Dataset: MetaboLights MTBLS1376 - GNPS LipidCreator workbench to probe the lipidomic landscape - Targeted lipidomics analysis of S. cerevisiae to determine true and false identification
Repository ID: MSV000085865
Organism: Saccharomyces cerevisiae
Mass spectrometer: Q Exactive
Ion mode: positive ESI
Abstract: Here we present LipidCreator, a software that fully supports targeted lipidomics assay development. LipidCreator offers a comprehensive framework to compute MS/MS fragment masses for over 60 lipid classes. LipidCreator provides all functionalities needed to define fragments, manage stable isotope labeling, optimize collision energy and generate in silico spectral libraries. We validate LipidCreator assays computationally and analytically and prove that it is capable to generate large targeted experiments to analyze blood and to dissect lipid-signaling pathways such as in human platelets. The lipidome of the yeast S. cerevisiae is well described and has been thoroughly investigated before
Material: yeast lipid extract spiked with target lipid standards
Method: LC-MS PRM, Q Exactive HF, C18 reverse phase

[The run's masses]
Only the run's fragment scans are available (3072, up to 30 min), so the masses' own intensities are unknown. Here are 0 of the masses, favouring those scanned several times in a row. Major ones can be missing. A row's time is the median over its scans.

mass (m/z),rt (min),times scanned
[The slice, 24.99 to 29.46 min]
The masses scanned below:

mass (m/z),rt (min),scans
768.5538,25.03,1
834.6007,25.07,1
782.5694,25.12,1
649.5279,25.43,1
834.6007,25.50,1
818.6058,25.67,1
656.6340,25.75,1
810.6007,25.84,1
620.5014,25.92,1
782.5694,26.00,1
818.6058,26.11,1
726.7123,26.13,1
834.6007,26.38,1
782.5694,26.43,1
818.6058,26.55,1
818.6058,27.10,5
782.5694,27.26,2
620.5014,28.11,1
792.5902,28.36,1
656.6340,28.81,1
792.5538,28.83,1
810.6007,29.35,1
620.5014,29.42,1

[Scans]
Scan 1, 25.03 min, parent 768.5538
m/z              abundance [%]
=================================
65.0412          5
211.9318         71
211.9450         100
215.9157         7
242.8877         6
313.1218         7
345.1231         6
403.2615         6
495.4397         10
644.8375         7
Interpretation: Ion formula probably C43H79NO8P+. Some main peaks are unassigned, so the spectrum may be mixed.

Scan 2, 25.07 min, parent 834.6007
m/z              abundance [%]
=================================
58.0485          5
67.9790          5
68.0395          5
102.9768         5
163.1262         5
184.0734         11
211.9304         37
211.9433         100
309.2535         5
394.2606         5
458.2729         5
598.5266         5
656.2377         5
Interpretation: Ion formula probably C48H85NO8P+. Some main peaks are unassigned, so the spectrum may be mixed.

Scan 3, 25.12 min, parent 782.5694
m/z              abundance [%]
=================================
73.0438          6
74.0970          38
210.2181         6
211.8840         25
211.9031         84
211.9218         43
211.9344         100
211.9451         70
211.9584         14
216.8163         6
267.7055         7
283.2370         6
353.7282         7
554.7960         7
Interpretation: Ion formula probably C44H81NO8P+. Some main peaks are unassigned, so the spectrum may be mixed.

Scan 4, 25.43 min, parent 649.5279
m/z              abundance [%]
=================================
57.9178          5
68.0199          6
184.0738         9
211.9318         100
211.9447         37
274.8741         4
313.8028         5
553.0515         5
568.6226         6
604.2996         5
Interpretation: Ion formula probably C35H74N2O6P+. This spectrum alone may not be enough to confirm it. Some main peaks are unassigned, so the spectrum may be mixed.

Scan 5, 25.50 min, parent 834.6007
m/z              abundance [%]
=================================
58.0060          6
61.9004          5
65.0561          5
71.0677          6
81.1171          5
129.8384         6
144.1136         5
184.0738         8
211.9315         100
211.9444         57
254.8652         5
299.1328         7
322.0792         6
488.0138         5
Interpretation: Ion formula probably C48H85NO8P+. Some main peaks are unassigned, so the spectrum may be mixed.

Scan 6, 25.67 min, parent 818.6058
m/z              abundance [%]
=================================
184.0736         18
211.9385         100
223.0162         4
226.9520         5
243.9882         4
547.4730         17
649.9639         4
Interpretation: Ion formula probably C48H85NO7P+. Some main peaks are unassigned, so the spectrum may be mixed.

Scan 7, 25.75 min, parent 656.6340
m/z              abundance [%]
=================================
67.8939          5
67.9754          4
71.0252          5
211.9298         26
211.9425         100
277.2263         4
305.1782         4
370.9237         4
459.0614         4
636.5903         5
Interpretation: Reads as inorganic or metal-containing ion. (p = 0.65)

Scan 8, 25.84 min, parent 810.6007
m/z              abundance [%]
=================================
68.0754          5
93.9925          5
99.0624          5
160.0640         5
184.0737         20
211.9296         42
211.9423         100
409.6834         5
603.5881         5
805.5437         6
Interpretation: Ion formula C46H85NO8P+; adduct and structure open. Some main peaks are unassigned, so the spectrum may be mixed.

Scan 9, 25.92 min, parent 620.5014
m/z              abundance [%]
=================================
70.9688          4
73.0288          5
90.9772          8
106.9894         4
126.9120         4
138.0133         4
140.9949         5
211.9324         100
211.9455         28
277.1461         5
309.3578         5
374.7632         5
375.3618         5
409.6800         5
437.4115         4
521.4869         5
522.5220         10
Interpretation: Reads as inorganic or metal-containing ion. This scan alone may not settle the call. (p = 0.78)

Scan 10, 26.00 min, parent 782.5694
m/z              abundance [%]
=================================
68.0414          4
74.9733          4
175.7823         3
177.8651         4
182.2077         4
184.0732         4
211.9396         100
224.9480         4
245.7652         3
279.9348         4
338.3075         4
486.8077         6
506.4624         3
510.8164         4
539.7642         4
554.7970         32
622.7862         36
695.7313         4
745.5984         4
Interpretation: Ion formula probably C44H81NO8P+. Some main peaks are unassigned, so the spectrum may be mixed.

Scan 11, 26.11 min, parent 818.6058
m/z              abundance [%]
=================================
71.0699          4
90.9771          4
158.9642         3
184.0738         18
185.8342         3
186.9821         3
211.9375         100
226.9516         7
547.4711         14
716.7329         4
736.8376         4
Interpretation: Ion formula probably C48H85NO7P+. Some main peaks are unassigned, so the spectrum may be mixed.

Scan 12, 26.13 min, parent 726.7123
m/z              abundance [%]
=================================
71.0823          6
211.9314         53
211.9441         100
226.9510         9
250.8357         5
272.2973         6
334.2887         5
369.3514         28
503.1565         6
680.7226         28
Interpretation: Ion formula probably C49H92NO2+. This scan alone may not settle the call. Some main peaks are unassigned, so the spectrum may be mixed.

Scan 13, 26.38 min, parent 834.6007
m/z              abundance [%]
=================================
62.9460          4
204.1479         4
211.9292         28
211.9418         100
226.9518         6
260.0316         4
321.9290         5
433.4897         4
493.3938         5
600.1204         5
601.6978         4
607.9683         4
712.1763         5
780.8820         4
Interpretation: Ion formula probably C48H85NO8P+. This scan alone may not settle the call. Some main peaks are unassigned, so the spectrum may be mixed.

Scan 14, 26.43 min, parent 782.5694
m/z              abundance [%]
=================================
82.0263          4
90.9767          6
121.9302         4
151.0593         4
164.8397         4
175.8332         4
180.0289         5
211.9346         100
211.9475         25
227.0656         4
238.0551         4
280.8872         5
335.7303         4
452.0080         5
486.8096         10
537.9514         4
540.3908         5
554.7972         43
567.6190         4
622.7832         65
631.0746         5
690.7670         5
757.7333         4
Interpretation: Ion formula probably C44H81NO8P+. Some main peaks are unassigned, so the spectrum may be mixed.

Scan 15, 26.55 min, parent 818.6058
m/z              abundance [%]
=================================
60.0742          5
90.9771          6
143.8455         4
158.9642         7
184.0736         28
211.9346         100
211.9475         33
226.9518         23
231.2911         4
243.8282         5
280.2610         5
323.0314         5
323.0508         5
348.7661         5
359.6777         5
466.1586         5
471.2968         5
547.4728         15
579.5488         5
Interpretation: Ion formula probably C48H85NO7P+. This scan alone may not settle the call. Some main peaks are unassigned, so the spectrum may be mixed.

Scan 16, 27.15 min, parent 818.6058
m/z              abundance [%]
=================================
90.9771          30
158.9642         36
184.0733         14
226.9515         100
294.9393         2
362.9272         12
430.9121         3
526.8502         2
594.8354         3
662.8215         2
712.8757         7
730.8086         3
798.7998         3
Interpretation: Ion formula probably C48H85NO7P+. Some main peaks are unassigned, so the spectrum may be mixed.

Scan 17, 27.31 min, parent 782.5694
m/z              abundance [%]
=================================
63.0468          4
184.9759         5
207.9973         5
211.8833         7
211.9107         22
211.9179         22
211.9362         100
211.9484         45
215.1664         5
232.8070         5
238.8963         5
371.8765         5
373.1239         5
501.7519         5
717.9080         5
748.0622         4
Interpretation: Ion formula probably C44H81NO8P+. Some main peaks are unassigned, so the spectrum may be mixed.

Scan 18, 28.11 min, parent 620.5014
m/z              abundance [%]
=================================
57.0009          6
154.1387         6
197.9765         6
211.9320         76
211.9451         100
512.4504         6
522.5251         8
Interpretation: Ion formula C34H71NO6P+; adduct and structure open. Some main peaks are unassigned, so the spectrum may be mixed.

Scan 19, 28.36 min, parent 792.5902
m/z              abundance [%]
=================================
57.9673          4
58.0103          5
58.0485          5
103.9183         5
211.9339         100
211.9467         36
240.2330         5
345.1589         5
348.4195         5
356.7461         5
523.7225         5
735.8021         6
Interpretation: Ion formula probably C46H83NO7P+. Some main peaks are unassigned, so the spectrum may be mixed.

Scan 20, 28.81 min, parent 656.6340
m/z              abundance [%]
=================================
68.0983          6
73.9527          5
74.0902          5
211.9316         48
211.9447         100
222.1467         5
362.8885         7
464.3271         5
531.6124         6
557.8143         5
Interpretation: Reads as inorganic or metal-containing ion. (p = 0.65)

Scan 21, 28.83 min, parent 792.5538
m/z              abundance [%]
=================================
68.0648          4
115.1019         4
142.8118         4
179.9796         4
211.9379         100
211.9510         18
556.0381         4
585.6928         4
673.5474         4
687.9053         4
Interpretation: Ion formula probably C45H79NO8P+. Some main peaks are unassigned, so the spectrum may be mixed.

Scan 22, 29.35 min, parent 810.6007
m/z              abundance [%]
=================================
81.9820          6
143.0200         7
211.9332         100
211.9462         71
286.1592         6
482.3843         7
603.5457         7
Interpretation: Ion formula probably C46H85NO8P+. Some main peaks are unassigned, so the spectrum may be mixed.

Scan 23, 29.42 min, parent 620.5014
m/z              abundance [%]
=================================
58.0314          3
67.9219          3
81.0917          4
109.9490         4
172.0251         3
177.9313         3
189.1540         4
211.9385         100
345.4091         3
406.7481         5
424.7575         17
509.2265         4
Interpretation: Reads as inorganic or metal-containing ion. (p = 0.65)

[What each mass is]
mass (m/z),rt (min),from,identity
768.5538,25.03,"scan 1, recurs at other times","tentatively C43H79NO8P+ (the spectrum may be mixed) (perhaps background, or a peak's tail)"
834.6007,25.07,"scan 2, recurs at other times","tentatively C48H85NO8P+ (the spectrum may be mixed) (perhaps background, or a peak's tail)"
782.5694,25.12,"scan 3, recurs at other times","tentatively C44H81NO8P+ (the spectrum may be mixed) (perhaps background, or a peak's tail)"
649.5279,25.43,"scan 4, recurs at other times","tentatively C35H74N2O6P+ (the spectrum may be mixed) (perhaps background, or a peak's tail)"
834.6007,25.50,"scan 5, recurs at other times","tentatively C48H85NO8P+ (the spectrum may be mixed) (perhaps background, or a peak's tail)"
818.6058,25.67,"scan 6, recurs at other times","tentatively C48H85NO7P+ (the spectrum may be mixed) (perhaps background, or a peak's tail)"
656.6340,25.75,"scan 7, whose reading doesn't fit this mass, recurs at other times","unlabelled (perhaps background, or a peak's tail)"
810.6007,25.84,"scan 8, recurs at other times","probably C46H85NO8P+ (the spectrum may be mixed) (perhaps background, or a peak's tail)"
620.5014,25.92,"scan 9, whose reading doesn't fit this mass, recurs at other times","unlabelled (perhaps background, or a peak's tail)"
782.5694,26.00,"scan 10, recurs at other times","tentatively C44H81NO8P+ (the spectrum may be mixed) (perhaps background, or a peak's tail)"
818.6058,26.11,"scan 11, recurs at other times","tentatively C48H85NO7P+ (the spectrum may be mixed) (perhaps background, or a peak's tail)"
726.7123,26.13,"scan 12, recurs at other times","tentatively C49H92NO2+ (the spectrum may be mixed) (perhaps background, or a peak's tail)"
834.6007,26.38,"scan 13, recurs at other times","tentatively C48H85NO8P+ (the spectrum may be mixed) (perhaps background, or a peak's tail)"
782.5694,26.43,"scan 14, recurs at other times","tentatively C44H81NO8P+ (the spectrum may be mixed) (perhaps background, or a peak's tail)"
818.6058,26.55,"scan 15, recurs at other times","tentatively C48H85NO7P+ (the spectrum may be mixed) (perhaps background, or a peak's tail)"
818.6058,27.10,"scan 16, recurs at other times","tentatively C48H85NO7P+ (the spectrum may be mixed) (perhaps background, or a peak's tail)"
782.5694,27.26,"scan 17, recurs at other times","tentatively C44H81NO8P+ (the spectrum may be mixed) (perhaps background, or a peak's tail)"
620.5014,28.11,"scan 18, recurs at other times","probably C34H71NO6P+ (the spectrum may be mixed) (perhaps background, or a peak's tail)"
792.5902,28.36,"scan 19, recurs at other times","tentatively C46H83NO7P+ (the spectrum may be mixed) (perhaps background, or a peak's tail)"
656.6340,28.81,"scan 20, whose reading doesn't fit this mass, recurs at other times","unlabelled (perhaps background, or a peak's tail)"
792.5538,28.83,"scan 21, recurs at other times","tentatively C45H79NO8P+ (the spectrum may be mixed) (perhaps background, or a peak's tail)"
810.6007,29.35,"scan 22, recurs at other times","tentatively C46H85NO8P+ (the spectrum may be mixed) (perhaps background, or a peak's tail)"
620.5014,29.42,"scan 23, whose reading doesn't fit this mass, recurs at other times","unlabelled (perhaps background, or a peak's tail)"